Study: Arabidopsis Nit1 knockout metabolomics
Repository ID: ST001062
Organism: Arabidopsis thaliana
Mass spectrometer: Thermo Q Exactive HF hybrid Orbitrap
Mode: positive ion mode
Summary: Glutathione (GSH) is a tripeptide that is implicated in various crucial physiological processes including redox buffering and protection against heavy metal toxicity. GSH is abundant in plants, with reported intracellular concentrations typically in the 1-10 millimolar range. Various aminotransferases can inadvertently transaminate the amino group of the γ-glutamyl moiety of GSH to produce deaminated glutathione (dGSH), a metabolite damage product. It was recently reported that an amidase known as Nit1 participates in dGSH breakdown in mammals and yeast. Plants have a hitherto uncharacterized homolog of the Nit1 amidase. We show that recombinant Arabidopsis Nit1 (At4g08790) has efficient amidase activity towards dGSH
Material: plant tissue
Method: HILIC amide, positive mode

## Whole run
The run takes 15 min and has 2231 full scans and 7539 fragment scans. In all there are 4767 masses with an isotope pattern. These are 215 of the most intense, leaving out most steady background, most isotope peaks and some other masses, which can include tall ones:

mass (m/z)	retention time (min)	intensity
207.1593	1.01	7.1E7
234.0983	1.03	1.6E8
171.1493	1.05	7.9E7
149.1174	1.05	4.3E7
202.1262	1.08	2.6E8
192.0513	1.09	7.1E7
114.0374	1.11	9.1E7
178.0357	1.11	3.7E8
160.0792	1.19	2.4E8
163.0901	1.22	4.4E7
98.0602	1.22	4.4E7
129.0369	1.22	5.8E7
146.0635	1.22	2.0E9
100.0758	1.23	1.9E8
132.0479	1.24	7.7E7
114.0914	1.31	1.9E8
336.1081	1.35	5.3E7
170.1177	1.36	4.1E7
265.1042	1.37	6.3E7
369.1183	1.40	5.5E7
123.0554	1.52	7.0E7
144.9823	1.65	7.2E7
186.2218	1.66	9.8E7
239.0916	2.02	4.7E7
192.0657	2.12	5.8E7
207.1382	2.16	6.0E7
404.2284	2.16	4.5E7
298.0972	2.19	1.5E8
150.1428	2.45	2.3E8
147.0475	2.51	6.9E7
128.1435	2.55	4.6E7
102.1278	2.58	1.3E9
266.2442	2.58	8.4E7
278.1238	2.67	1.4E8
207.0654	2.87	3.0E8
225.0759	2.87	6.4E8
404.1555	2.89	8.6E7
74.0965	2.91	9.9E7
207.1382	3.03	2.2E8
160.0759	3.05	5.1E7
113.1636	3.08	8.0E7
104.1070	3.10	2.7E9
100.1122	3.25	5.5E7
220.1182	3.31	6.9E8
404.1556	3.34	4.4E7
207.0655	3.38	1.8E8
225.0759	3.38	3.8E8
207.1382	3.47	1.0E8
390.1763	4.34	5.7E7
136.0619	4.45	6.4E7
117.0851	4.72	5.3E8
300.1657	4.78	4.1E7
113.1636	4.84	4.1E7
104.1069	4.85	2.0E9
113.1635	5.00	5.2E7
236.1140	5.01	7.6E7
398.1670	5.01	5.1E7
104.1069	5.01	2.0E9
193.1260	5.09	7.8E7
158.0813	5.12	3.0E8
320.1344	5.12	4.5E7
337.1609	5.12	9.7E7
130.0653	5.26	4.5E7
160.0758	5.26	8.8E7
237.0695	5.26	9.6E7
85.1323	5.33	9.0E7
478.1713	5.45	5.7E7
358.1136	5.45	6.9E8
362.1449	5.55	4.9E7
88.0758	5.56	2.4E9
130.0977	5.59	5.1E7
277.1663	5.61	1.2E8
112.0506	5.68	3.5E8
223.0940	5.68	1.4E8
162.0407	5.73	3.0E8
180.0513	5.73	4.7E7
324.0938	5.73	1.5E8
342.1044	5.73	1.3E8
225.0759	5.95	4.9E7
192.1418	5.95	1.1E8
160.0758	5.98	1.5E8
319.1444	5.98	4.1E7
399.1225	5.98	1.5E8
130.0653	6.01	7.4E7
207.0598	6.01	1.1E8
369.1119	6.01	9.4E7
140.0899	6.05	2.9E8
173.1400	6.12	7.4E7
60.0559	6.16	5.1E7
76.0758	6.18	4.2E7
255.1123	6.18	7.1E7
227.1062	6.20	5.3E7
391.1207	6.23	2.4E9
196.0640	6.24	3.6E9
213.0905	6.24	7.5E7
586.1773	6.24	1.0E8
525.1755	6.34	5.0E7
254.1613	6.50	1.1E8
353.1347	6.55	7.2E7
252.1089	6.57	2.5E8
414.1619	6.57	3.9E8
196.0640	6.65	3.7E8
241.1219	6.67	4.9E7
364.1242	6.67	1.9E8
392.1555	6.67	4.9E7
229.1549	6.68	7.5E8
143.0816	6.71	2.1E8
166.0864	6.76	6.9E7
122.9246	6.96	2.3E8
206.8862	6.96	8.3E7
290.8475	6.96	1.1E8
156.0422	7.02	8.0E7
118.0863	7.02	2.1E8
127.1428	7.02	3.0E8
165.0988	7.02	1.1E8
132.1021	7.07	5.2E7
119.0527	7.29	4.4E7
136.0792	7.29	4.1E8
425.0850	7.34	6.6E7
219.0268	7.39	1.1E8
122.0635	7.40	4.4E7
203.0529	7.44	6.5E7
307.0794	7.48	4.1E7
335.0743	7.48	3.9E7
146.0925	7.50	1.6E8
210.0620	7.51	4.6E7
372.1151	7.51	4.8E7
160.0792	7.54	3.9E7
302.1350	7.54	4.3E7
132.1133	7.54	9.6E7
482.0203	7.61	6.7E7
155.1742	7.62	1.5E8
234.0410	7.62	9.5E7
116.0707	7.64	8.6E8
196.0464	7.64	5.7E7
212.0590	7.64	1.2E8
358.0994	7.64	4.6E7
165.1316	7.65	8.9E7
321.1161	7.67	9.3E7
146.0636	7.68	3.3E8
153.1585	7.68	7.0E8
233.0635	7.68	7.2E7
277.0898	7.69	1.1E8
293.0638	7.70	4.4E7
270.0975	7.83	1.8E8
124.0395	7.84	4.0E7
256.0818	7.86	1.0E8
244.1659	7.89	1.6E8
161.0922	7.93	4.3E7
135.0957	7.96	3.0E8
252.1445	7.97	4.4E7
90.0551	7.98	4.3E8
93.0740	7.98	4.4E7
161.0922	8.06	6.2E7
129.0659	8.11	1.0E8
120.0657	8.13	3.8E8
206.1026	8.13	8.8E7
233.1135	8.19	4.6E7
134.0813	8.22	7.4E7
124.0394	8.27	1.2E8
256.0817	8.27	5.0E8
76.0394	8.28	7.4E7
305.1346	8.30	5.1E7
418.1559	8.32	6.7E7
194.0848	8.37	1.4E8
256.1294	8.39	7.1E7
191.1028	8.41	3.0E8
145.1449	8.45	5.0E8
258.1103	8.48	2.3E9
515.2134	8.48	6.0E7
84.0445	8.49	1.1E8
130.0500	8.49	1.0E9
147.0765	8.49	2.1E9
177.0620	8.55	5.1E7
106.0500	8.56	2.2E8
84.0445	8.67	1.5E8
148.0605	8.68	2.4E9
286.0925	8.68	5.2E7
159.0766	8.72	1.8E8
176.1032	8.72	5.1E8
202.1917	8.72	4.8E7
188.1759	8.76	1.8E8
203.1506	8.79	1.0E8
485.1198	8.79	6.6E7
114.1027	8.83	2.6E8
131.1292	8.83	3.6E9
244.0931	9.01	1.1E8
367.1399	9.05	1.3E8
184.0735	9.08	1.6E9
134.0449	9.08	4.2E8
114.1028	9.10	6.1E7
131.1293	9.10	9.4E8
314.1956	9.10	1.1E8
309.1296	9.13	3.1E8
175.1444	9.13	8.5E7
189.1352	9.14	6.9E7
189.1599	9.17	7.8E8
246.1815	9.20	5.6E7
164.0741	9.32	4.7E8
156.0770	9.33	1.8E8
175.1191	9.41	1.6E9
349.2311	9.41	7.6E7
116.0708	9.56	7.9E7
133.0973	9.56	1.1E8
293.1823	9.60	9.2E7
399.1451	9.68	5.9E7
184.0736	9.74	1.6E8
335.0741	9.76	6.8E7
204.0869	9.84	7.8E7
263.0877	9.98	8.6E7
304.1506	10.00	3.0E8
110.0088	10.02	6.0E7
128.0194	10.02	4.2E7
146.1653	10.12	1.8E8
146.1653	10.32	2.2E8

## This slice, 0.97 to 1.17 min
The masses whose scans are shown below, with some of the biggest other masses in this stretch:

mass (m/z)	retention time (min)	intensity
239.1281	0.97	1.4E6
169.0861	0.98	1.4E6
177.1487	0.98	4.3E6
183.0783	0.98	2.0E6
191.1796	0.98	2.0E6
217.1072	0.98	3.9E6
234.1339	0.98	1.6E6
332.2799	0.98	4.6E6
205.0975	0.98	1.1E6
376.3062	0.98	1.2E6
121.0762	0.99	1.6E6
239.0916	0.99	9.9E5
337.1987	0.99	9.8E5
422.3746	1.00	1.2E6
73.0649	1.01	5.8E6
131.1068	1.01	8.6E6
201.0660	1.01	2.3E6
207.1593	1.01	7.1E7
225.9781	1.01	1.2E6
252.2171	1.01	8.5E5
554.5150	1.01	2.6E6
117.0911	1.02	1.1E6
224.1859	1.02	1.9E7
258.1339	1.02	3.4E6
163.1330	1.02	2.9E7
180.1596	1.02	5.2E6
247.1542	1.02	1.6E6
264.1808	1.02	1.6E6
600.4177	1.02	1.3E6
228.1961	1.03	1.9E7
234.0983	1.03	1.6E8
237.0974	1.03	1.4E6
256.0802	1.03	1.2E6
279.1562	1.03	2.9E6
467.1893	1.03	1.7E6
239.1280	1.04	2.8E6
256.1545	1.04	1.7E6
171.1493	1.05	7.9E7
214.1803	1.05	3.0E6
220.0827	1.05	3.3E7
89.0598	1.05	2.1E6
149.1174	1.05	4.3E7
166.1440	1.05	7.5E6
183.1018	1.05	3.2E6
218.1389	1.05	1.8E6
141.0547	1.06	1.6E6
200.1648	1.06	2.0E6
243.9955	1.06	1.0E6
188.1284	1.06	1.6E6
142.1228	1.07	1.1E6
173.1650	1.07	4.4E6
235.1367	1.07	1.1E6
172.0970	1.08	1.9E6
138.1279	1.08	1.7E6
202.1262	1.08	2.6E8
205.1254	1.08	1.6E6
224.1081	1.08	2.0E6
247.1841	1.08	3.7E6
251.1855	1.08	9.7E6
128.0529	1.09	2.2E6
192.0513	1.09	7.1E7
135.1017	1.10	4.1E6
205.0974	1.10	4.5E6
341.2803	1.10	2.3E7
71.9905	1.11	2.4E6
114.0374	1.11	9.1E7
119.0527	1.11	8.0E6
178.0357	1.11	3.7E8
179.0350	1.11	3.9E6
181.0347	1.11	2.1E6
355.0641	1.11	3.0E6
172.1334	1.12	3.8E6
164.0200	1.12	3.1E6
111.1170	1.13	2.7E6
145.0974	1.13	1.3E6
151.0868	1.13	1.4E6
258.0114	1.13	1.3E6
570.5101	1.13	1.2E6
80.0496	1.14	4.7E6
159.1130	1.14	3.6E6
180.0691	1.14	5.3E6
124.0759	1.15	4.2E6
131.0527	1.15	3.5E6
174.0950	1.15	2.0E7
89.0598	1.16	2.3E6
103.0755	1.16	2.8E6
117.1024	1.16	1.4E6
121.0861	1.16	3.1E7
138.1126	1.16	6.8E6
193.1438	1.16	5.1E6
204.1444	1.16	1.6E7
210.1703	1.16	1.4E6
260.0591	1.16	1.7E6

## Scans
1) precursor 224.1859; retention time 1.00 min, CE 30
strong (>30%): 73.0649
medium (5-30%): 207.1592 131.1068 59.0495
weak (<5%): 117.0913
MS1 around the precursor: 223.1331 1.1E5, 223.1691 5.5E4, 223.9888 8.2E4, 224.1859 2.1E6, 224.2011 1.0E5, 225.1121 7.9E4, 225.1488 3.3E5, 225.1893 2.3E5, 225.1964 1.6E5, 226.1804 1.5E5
Fragment formulas: 207.1592 C10H23O4+, 131.1068 C7H15O2+, 73.0649 C4H9O+, 59.0495 C3H7O+. Likely formula C10H22O4 ([M+NH4]+, ion C10H26NO4+). Confidence 0.98. Likely class: Organooxygen compounds.
Candidates for C10H22O4 [M+NH4]+, with the chance of each:
  25% COCC(C)OCC(C)OCC(C)O
  75% not listed

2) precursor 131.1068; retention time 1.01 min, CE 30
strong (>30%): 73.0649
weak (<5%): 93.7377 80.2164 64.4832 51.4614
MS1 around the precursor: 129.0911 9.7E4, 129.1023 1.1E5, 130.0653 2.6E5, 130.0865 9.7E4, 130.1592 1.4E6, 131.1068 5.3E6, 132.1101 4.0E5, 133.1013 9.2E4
Elutes with scan 1, which has this ion among its fragments, so it may be a piece formed before the scan. Without that clue: Ion formula C7H15O2+; adduct and structure open. May be an in-source fragment. Confidence 0.96.

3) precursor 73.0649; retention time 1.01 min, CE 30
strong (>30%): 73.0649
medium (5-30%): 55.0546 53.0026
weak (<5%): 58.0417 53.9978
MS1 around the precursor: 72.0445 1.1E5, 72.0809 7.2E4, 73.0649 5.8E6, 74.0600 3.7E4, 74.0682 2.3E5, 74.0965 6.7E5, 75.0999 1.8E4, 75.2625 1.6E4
Comes out with scan 1, whose fragments include this mass, so it may be a piece formed before the scan. Without that clue: Mass differences fit H2O to 55.0546. Likely formula C4H8O ([M+H]+, ion C4H9O+).

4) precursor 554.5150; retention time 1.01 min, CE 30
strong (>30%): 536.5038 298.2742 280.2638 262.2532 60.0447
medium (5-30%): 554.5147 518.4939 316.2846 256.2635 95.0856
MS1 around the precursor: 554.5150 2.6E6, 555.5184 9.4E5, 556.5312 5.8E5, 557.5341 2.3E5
Mass differences fit H2O to 536.5038, 2 H2O to 518.4939. Fragment formulas: 536.5038 C34H66NO3+, 262.2532 C18H32N+, 60.0447 C2H6NO+. Tentatively the lipid Cer 34:1;O3 (C34H67NO4, [M+H]+). Confidence 0.65.

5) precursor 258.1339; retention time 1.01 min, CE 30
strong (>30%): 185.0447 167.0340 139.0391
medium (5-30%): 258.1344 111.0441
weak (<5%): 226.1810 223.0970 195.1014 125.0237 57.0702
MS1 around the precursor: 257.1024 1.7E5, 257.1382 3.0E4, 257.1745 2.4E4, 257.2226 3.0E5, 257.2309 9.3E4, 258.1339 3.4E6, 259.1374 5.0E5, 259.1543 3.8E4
Fragment formulas: 223.0970 C12H15O4+, 195.1014 C11H15O3+, 185.0447 C8H9O5+, 139.0391 C7H7O3+, 111.0441 C6H7O2+, 57.0702 C4H9+. Likely formula C12H16O5 ([M+NH4]+, ion C12H20NO5+). Confidence 0.97.

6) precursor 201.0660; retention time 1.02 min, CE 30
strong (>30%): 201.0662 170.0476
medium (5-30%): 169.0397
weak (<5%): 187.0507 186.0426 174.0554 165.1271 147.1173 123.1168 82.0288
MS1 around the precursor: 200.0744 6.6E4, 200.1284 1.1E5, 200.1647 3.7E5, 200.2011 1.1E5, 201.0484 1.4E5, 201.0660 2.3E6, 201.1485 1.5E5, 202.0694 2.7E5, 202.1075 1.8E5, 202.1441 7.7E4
Assigned product ions: 187.0507 C10H7N2O2+, 174.0554 C10H8NO2+. Ion formula C11H9N2O2+; adduct and structure open. Confidence 0.98.
Candidates for C11H8N2O2 [M+H]+, with the chance of each:
  15% COn1cc(C#N)c(=O)c2ccccc21 (in silico)
  7% 2-methoxy-1-oxoisoquinoline-3-carbonitrile, COn1c(C#N)cc2ccccc2c1=O
  3% 2-(2-methoxy-3-oxoisoindol-1-ylidene)acetonitrile, CON1C(=O)c2ccccc2C1=CC#N
  75% not listed

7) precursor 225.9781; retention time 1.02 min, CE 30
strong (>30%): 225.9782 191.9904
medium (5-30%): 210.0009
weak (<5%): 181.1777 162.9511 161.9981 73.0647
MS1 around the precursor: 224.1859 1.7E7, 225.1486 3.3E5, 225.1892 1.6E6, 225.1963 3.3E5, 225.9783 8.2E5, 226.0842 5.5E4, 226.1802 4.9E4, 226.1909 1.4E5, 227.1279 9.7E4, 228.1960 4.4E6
Mass differences fit H2S to 191.9904. Formula candidates: C6H5NNaO5S+ 0.09.

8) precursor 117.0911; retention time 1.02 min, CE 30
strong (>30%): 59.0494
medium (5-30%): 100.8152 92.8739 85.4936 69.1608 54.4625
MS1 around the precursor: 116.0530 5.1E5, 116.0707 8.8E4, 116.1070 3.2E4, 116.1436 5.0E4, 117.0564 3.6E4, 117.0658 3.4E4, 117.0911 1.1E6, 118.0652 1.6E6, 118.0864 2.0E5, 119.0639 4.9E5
Ion formula C6H13O2+; adduct and structure open. A better scan would help confirm this. Confidence 0.98.

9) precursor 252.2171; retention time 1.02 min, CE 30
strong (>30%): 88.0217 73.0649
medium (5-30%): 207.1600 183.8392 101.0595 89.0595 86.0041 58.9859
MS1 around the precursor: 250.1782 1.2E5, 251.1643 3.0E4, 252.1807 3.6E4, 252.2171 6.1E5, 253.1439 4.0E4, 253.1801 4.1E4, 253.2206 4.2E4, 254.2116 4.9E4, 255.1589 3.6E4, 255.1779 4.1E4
Mass differences fit C2H7N to 207.1600.

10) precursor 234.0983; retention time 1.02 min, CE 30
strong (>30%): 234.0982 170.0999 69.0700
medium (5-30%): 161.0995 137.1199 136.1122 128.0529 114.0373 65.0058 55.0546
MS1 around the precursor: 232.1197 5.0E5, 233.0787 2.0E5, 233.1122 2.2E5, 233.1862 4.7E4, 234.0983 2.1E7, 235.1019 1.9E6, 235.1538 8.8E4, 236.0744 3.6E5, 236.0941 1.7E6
Assigned ions: 170.0999 C9H16NS+, 161.0995 C8H17OS+, 114.0373 C5H8NS+, 69.0700 C5H9+, 65.0058 CH5OS+, 55.0546 C4H7+. Ion formula C10H20NOS2+; adduct and structure open. Confidence 1.00.

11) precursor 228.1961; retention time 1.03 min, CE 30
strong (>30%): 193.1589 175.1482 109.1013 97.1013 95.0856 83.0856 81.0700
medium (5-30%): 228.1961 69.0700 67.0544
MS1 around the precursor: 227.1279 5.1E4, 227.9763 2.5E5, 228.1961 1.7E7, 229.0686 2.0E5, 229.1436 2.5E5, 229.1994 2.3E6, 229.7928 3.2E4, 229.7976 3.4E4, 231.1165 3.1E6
Peaks explained: 193.1589 C13H21O+, 175.1482 C13H19+, 109.1013 C8H13+, 95.0856 C7H11+, 83.0856 C6H11+, 81.0700 C6H9+. Ion formula C13H26NO2+; adduct and structure open. Confidence 1.00.

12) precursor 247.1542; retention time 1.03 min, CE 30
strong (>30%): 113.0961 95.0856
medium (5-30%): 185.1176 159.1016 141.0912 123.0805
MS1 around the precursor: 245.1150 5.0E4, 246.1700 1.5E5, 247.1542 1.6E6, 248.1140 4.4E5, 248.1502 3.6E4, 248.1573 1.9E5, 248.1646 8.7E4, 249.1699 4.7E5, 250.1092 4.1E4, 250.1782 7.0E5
Likely formula C12H22O5 ([M+H]+, ion C12H23O5+). Confidence 0.93.

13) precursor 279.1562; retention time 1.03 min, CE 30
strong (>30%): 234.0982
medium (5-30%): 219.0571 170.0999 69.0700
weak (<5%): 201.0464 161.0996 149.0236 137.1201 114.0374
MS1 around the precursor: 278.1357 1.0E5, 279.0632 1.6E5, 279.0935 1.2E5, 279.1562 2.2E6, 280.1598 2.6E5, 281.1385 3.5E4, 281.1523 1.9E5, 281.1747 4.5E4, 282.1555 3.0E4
Mass differences fit C2H7N to 234.0982. Formula candidates: C12H27N2OS2+ 0.90. Top candidate: [M+H]+ of C12H26N2OS2. Under C12H27N2OS2+: assigned ions: 234.0982 C10H20NOS2+, 170.0999 C9H16NS+, 69.0700 C5H9+.

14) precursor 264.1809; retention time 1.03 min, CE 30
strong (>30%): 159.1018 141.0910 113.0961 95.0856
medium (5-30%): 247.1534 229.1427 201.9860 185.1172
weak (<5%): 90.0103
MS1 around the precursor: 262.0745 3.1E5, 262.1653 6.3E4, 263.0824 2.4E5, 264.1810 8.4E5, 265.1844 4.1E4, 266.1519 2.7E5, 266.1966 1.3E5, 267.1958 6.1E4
Elutes with scan 12, and together they fit one molecule, C12H22O5, as [M+H]+ there and [M+NH4]+ here. So this ion is probably C12H26NO5+.

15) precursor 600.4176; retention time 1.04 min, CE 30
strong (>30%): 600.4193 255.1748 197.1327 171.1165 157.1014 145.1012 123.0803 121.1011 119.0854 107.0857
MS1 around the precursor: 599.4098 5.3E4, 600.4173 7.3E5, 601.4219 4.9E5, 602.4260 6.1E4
Low-mass fragments fit 157.1014 C12H13+, 145.1012 C11H13+, 121.1011 C9H13+, 119.0854 C9H11+, 107.0857 C8H11+.

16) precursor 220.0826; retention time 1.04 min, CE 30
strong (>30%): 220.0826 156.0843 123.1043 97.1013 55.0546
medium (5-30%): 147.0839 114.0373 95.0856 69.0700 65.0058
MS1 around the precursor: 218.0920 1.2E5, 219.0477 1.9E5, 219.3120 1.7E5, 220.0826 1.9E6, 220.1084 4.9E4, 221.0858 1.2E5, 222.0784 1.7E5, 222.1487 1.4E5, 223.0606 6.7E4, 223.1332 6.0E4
Peaks explained: 156.0843 C8H14NS+, 147.0839 C7H15OS+, 97.1013 C7H13+, 69.0700 C5H9+, 65.0058 CH5OS+, 55.0546 C4H7+. C9H17NOS2, seen as [M+H]+. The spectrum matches 7-Methylsulfinylheptyl isothiocyanate, CS(=O)CCCCCCCN=C=S (MSI level 2). A positional isomer or stereoisomer could give the same spectrum.

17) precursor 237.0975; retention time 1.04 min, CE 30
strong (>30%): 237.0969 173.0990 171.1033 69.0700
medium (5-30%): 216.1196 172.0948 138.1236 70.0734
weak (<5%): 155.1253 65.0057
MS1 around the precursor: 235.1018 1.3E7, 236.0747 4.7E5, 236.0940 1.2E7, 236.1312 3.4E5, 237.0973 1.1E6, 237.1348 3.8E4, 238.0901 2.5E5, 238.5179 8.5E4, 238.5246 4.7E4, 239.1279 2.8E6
Low-mass fragments fit 69.0700 C5H9+.

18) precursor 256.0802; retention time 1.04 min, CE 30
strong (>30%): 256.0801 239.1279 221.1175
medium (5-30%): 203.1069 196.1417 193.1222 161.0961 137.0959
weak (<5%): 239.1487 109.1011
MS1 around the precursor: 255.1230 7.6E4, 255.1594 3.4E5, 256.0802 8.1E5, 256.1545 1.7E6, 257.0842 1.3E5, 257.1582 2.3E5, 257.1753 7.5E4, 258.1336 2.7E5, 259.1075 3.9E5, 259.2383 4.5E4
Appears at about the same time as scan 10, and together they fit one molecule, C10H19NOS2, as [M+H]+ there and [M+Na]+ here. The ion is then C10H19NNaOS2+.

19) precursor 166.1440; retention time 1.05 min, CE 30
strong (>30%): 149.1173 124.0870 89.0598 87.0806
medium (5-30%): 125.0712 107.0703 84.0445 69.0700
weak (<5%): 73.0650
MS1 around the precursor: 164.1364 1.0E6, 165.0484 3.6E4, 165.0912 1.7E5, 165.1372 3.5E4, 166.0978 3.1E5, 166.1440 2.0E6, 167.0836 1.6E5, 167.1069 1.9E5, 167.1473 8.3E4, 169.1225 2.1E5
Mass differences fit NH3 to 149.1173, C3H9N to 107.0703. Fragments: 149.1173 C7H17O3+, 89.0598 C4H9O2+, 87.0806 C5H11O+. Ion formula C7H20NO3+; adduct and structure open. Confidence 0.99.

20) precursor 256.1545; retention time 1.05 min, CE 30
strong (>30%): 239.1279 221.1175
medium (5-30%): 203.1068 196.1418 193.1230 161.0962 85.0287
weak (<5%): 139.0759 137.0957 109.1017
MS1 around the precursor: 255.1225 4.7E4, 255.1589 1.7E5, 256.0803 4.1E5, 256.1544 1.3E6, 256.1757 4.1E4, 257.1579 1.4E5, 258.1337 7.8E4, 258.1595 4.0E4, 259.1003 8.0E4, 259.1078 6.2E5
Fragment formulas: 239.1279 C13H19O4+, 221.1175 C13H17O3+, 203.1068 C13H15O2+, 193.1230 C12H17O2+, 161.0962 C11H13O+, 85.0287 C4H5O2+. Ion formula C13H22NO4+; adduct and structure open. Confidence 1.00.

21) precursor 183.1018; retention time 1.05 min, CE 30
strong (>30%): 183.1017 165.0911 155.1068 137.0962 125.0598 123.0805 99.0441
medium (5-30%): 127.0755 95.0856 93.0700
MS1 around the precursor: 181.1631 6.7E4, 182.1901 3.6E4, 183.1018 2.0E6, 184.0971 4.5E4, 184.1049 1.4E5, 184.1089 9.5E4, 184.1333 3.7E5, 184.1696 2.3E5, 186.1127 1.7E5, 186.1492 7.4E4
Assigned product ions: 165.0911 C10H13O2+, 125.0598 C7H9O2+, 123.0805 C8H11O+, 99.0441 C5H7O2+. Ion formula C10H15O3+; adduct and structure open. May be an in-source fragment. Confidence 1.00.

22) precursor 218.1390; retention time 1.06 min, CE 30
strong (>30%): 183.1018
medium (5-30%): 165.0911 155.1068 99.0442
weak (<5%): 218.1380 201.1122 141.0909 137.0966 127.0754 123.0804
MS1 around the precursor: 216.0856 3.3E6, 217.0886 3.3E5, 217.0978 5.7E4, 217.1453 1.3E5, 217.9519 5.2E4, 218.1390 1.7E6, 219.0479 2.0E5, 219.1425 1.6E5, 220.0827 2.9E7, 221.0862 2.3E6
Fragment formulas: 183.1018 C10H15O3+, 165.0911 C10H13O2+, 155.1068 C9H15O2+, 127.0754 C7H11O2+, 123.0804 C8H11O+, 99.0442 C5H7O2+. Ion formula C10H20NO4+; adduct and structure open. Confidence 1.00.

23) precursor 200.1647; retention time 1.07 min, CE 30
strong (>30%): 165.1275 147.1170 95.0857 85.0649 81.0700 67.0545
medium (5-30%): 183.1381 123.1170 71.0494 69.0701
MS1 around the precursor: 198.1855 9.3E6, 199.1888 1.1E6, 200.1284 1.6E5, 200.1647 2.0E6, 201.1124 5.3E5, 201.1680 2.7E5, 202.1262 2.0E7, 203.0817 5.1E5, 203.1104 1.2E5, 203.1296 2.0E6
Fragments: 95.0857 C7H11+, 81.0700 C6H9+. Ion formula C11H22NO2+; adduct and structure open. Confidence 0.96.

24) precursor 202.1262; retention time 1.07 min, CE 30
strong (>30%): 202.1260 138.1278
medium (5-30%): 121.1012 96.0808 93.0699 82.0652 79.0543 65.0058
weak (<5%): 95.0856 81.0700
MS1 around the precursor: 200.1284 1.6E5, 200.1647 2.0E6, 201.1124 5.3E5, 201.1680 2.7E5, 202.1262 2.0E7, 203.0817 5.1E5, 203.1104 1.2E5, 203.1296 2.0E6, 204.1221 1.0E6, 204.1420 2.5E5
Fragments: 138.1278 C9H16N+, 93.0699 C7H9+. Level 2: 9-methanesulfinylnonanenitrile | C10H19NOS | [M+H]+ | CS(=O)CCCCCCCCC#N

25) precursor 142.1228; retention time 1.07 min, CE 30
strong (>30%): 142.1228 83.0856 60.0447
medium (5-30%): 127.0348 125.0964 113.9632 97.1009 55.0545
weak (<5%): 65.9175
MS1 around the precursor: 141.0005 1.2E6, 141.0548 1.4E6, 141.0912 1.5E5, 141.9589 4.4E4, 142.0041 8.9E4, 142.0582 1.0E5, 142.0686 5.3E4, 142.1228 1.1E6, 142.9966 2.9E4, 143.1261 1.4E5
Fragments: 125.0964 C8H13O+, 97.1009 C7H13+, 83.0856 C6H11+, 60.0447 C2H6NO+, 55.0545 C4H7+. Ion formula C8H16NO+; adduct and structure open. May be an in-source fragment. Confidence 1.00.

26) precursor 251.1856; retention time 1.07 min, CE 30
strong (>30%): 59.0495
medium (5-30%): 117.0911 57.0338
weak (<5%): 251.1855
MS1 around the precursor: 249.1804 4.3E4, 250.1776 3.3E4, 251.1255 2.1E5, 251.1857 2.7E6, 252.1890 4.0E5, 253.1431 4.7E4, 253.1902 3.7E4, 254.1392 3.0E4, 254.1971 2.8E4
Assigned product ions: 117.0911 C6H13O2+, 59.0495 C3H7O+, 57.0338 C3H5O+. Tentatively Tetrapropylene glycol, CC(O)COC(C)COC(C)COC(C)CO (C12H26O5, [M+H]+). Confidence 0.54. Likely class: Organooxygen compounds.
Candidates for C12H26O5 [M+H]+, with the chance of each:
  54% Tetrapropylene glycol, CC(O)COC(C)COC(C)COC(C)CO
  7% CC(O)COCC(C)OC(C)COCC(C)O
  6% 1-[2-[2-(2-hydroxypropoxy)propoxy]propoxy]propan-2-ol, CC(O)COCC(C)OCC(C)OCC(C)O
  4% 3-[3-[3-(3-hydroxypropoxy)propoxy]propoxy]propan-1-ol, OCCCOCCCOCCCOCCCO
  29% not listed

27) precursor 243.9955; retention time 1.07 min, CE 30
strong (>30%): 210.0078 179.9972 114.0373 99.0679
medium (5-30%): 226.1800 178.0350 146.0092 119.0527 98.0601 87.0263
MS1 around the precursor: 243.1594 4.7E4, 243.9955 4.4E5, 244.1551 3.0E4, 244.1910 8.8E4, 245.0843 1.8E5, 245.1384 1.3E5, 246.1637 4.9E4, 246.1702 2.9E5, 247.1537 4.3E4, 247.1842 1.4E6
Mass differences fit H2S to 210.0078.

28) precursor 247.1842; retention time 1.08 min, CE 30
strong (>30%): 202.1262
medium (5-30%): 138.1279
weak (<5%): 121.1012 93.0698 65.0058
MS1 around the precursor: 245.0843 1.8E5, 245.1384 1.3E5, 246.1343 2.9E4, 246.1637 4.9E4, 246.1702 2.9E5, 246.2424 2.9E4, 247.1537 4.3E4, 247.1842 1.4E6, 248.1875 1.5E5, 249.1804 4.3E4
Assigned ions: 202.1262 C10H20NOS+, 138.1279 C9H16N+. Ion formula C12H27N2OS+; adduct and structure open. Confidence 0.97.

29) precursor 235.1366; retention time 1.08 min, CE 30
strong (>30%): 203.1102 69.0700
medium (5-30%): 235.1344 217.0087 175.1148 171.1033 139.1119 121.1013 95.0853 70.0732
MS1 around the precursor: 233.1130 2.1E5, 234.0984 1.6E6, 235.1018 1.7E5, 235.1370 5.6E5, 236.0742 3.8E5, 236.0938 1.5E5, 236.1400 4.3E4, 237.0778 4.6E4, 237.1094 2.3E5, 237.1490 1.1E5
Mass differences fit CH4O to 203.1102. Peaks explained: 203.1102 C10H19O2S+, 175.1148 C9H19OS+, 69.0700 C5H9+. Likely formula C11H22O3S ([M+H]+, ion C11H23O3S+). Confidence 0.88.
Candidates for C11H22O3S [M+H]+, with the chance of each:
  19% COC(=O)CCCCCCCC[S+](C)[O-] (in silico)
  81% not listed

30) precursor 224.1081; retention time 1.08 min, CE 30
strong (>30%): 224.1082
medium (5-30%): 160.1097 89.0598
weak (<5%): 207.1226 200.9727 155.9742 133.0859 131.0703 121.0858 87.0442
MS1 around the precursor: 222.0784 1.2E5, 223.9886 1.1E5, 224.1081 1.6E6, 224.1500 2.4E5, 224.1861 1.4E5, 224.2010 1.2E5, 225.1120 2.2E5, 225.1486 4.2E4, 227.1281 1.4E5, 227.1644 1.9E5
Appears at about the same time as scan 24, and together they fit one molecule, C10H19NOS, as [M+H]+ there and [M+Na]+ here. Tentatively 9-methanesulfinylnonanenitrile, C[S+]([O-])CCCCCCCCC#N (C10H19NOS, [M+Na]+). Confidence 0.65.
Candidates for C10H19NOS [M+Na]+, with the chance of each:
  65% 9-methanesulfinylnonanenitrile, C[S+]([O-])CCCCCCCCC#N
  35% not listed

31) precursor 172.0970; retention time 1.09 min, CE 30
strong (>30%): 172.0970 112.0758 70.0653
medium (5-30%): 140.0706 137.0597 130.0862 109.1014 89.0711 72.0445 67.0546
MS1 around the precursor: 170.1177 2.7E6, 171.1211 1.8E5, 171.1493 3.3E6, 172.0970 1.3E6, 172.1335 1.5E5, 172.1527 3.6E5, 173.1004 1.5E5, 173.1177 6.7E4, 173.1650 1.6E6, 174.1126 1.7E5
Peaks explained: 140.0706 C7H10NO2+, 130.0862 C6H12NO2+, 112.0758 C6H10NO+, 70.0653 C4H8N+. Ion formula C8H14NO3+; adduct and structure open. Confidence 1.00.

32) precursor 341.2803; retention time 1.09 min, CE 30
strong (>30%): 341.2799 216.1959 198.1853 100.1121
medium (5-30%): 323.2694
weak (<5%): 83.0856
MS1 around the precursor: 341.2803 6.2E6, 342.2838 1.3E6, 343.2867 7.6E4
[M+H]+, C19H36N2O3, O=C(O)CCCCCCCCCCCN=C(O)NC1CCCCC1, CUDA (internal standard) [level 2] The spectrum does not place double bonds or branches.

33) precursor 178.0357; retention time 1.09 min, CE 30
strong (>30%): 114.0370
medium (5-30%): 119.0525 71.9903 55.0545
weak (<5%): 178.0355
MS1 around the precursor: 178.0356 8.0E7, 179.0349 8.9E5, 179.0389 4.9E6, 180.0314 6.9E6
Assigned product ions: 119.0525 C5H11OS+, 114.0370 C5H8NS+, 71.9903 C2H2NS+, 55.0545 C4H7+. Level 2: sulforaphane | C6H11NOS2 | [M+H]+ | CS(=O)CCCCN=C=S

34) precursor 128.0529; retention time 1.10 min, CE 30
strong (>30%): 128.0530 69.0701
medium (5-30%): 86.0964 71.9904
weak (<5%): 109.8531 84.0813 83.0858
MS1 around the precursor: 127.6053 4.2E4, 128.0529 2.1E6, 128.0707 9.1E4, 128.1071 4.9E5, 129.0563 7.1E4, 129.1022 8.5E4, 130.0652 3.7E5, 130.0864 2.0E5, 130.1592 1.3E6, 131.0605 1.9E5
Mass differences fit C4H8 to 71.9904. Fragments: 71.9904 C2H2NS+, 69.0701 C5H9+. Tentatively 4-Pentenyl isothiocyanate, C=CCCCN=C=S (C6H9NS, [M+H]+). Confidence 0.68.
Candidates for C6H9NS [M+H]+, with the chance of each:
  68% 4-Pentenyl isothiocyanate, C=CCCCN=C=S
  11% 4-isothiocyanato-2-methylbut-1-ene, C=C(C)CCN=C=S
  3% C=CC(C)CN=C=S
  18% not listed

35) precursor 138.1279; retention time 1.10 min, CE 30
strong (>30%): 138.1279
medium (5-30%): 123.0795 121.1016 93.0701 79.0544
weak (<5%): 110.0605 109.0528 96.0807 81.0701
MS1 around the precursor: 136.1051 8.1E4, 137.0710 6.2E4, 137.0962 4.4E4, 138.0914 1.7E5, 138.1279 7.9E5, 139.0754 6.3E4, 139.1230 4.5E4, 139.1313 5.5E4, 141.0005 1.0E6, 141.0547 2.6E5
Comes out with scan 24, whose fragments include this mass, so it may be a piece formed before the scan. From this scan alone: Ion formula C9H16N+; adduct and structure open. May be an in-source fragment. Confidence 0.95.

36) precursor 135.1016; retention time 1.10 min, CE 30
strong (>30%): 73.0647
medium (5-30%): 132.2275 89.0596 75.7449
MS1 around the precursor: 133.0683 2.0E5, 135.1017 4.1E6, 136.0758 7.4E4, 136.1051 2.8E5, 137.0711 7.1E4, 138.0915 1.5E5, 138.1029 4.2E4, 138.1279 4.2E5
Mass differences fit C2H6O to 89.0596. Peaks explained: 89.0596 C4H9O2+, 73.0647 C4H9O+. Likely 2-(2-Ethoxyethoxy)ethanol, CCOCCOCCO (C6H14O3, [M+H]+). Confidence 0.80.
Candidates for C6H14O3 [M+H]+, with the chance of each:
  80% 2-(2-Ethoxyethoxy)ethanol, CCOCCOCCO
  20% not listed

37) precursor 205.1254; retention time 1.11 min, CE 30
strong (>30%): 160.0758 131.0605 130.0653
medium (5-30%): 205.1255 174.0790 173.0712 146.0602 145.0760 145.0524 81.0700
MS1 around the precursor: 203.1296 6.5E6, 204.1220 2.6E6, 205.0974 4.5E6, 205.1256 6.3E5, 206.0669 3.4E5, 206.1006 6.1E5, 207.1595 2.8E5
Unknown. The spectrum may be mixed.

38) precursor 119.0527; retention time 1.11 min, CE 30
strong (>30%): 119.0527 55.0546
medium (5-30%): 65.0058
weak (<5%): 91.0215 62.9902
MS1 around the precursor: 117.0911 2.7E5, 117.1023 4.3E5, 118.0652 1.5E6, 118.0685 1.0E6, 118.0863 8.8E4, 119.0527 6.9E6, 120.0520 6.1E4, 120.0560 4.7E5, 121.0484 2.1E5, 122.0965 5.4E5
Elutes with scan 33, whose fragments include this mass, so it may be a piece formed before the scan. From this scan alone: Assigned product ions: 91.0215 C3H7OS+, 65.0058 CH5OS+, 62.9902 CH3OS+, 55.0546 C4H7+. Ion formula C5H11OS+; adduct and structure open. May be an in-source fragment. Confidence 1.00.

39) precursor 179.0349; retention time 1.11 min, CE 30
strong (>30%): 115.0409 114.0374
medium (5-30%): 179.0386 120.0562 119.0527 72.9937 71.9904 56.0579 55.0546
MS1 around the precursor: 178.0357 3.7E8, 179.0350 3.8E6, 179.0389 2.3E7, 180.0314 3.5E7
No annotation. The spectrum may be mixed.

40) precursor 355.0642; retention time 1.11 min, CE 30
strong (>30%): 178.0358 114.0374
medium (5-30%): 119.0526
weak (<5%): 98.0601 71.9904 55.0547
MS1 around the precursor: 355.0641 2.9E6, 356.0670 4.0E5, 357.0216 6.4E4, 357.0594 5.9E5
Elutes with scan 33, and together they fit one molecule, C6H11NOS2, as [M+H]+ there and [2M+H]+ here. Going by this scan only: Possibly a dimer of the ion at 178.0358. Formula candidates: C11H19N2O7S2+ 0.15.

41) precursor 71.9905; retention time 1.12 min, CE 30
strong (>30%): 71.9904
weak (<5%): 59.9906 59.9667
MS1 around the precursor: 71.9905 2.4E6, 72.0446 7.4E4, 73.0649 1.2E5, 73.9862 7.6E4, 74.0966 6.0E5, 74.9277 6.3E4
Comes out with scan 33, which has this ion among its fragments, so it may be a piece formed before the scan. Going by this scan only: Ion formula C2H2NS+; adduct and structure open. May be an in-source fragment.

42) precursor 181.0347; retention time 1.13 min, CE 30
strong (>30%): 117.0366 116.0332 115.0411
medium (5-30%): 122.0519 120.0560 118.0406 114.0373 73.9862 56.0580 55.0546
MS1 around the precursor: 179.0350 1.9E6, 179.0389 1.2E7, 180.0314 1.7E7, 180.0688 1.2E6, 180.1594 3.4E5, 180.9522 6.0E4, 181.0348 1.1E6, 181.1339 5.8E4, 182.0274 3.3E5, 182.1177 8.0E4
Unassigned.

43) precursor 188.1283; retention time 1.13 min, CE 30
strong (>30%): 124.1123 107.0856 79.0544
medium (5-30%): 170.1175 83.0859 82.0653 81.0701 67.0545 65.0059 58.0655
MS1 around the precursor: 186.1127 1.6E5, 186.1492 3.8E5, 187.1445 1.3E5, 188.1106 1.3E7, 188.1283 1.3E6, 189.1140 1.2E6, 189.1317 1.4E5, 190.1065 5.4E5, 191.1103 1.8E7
Fragments: 124.1123 C8H14N+, 79.0544 C6H7+. Likely formula C9H17NO3 ([M+H]+, ion C9H18NO3+). Confidence 0.95.

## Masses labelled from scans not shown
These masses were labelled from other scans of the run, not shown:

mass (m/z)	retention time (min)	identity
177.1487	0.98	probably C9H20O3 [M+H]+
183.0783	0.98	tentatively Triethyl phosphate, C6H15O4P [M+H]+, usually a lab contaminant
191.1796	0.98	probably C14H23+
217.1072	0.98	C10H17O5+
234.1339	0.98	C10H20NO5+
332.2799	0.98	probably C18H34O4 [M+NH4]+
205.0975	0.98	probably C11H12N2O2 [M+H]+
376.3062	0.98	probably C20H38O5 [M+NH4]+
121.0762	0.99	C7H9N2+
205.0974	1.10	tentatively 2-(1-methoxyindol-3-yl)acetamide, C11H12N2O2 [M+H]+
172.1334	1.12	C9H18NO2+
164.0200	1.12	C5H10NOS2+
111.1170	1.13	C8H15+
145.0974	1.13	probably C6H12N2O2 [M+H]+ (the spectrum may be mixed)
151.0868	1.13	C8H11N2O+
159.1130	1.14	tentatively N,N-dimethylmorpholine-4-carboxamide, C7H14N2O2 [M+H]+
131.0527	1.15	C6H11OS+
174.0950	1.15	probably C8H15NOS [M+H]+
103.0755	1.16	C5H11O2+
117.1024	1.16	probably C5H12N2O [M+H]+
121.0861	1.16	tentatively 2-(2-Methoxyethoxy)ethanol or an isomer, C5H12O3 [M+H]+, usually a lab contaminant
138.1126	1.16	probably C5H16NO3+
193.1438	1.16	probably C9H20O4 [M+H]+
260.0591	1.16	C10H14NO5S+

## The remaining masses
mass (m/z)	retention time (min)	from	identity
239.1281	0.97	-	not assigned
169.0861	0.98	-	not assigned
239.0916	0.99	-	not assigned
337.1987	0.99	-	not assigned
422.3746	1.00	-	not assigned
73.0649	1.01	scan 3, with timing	C4H9O+, probably an in-source fragment of the molecule that gives 224.1859 (C10H22O4)
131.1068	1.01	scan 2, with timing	C7H15O2+, probably an in-source fragment of the molecule that gives 224.1859 (C10H22O4)
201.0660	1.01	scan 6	C11H9N2O2+
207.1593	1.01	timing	probably [M+H]+ of the molecule that gives 224.1859 (C10H22O4)
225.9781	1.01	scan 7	not assigned
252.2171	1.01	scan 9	not assigned
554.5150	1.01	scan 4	tentatively Cer 34:1;O3, C34H67NO4 [M+H]+
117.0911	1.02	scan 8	probably C6H13O2+
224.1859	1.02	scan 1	probably C10H22O4 [M+NH4]+
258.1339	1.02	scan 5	probably C12H16O5 [M+NH4]+
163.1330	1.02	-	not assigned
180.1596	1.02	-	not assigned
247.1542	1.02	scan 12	probably C12H22O5 [M+H]+
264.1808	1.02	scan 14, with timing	probably [M+NH4]+ of the molecule that gives 247.1542 (C12H22O5)
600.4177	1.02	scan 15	not assigned
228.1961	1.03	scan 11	C13H26NO2+
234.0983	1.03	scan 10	C10H20NOS2+, which with 256.0802 and 467.1893 fits [M+H]+ of C10H19NOS2
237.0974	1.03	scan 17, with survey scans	probably an isotope peak of 234.0983
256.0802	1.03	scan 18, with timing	probably [M+Na]+ of the molecule that gives 234.0983 (C10H19NOS2)
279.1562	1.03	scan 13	not assigned
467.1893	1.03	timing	probably [2M+H]+ of the molecule that gives 234.0983 (C10H19NOS2)
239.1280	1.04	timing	probably an in-source fragment of the molecule that gives 256.1545 (C13H22NO4+)
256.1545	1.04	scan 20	C13H22NO4+
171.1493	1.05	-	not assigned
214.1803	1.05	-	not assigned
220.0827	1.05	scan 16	putatively 7-Methylsulfinylheptyl isothiocyanate, C9H17NOS2 [M+H]+
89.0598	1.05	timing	probably an in-source fragment of the molecule that gives 166.1440 (C7H20NO3+)
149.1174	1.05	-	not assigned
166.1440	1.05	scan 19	C7H20NO3+
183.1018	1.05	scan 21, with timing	C10H15O3+, probably an in-source fragment of the molecule that gives 218.1389 (C10H20NO4+)
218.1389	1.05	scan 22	C10H20NO4+
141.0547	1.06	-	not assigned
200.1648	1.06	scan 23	C11H22NO2+
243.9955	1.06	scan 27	not assigned
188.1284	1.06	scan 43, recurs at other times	probably C9H17NO3 [M+H]+ (perhaps background, or a peak's tail)
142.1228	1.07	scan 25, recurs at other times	C8H16NO+ (perhaps background, or a peak's tail)
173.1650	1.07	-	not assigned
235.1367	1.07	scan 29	probably C11H22O3S [M+H]+
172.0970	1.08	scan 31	C8H14NO3+
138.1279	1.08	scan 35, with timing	C9H16N+, probably an in-source fragment of the molecule that gives 202.1262 (putatively 9-methanesulfinylnonanenitrile)
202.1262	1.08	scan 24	putatively 9-methanesulfinylnonanenitrile, C10H19NOS [M+H]+
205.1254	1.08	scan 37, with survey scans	probably an isotope peak of 202.1262
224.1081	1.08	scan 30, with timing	probably [M+Na]+ of the molecule that gives 202.1262 (putatively 9-methanesulfinylnonanenitrile)
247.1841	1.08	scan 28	C12H27N2OS+
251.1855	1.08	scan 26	tentatively Tetrapropylene glycol, C12H26O5 [M+H]+, usually a lab contaminant
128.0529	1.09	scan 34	tentatively 4-Pentenyl isothiocyanate, C6H9NS [M+H]+
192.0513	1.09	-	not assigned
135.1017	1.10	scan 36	likely 2-(2-Ethoxyethoxy)ethanol, C6H14O3 [M+H]+, usually a lab contaminant
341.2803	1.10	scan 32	putatively CUDA (internal standard) or an isomer, C19H36N2O3 [M+H]+, often an added standard
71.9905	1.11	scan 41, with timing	C2H2NS+, probably an in-source fragment of the molecule that gives 178.0357 (putatively sulforaphane)
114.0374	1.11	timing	probably an in-source fragment of the molecule that gives 178.0357 (putatively sulforaphane)
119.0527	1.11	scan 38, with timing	C5H11OS+, probably an in-source fragment of the molecule that gives 178.0357 (putatively sulforaphane)
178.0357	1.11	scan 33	putatively sulforaphane, C6H11NOS2 [M+H]+
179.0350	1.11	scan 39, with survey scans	probably an isotope peak of 178.0357
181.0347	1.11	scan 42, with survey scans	probably an isotope peak of 178.0357
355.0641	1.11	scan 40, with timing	probably [2M+H]+ of the molecule that gives 178.0357 (putatively sulforaphane)
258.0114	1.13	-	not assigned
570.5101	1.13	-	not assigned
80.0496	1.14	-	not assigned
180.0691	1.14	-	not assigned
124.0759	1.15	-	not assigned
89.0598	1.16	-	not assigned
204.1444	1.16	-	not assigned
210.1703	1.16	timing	probably [M+NH4]+ of the molecule that gives 193.1438 (C9H20O4)

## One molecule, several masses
- At 1.02 min, 4 masses probably come from one molecule, C10H22O4: 224.1859 [M+NH4]+, 207.1593 [M+H]+, 73.0649 fragment and 131.1068 fragment.
- At 1.02 min, 2 masses probably come from one molecule, C12H22O5: 247.1542 [M+H]+ and 264.1808 [M+NH4]+.
- At 1.03 min, 3 masses probably come from one molecule, C10H19NOS2: 234.0983 [M+H]+, 256.0802 [M+Na]+ and 467.1893 [2M+H]+.
- At 1.08 min, 3 masses probably come from one molecule, putatively 9-methanesulfinylnonanenitrile (C10H19NOS): 202.1262 [M+H]+, 224.1081 [M+Na]+ and 138.1279 fragment.
- At 1.11 min, 5 masses probably come from one molecule, putatively sulforaphane (C6H11NOS2): 178.0357 [M+H]+, 355.0641 [2M+H]+, 71.9905 fragment, 114.0374 fragment and 119.0527 fragment.
- At 1.16 min, 2 masses probably come from one molecule, C9H20O4: 193.1438 [M+H]+ and 210.1703 [M+NH4]+.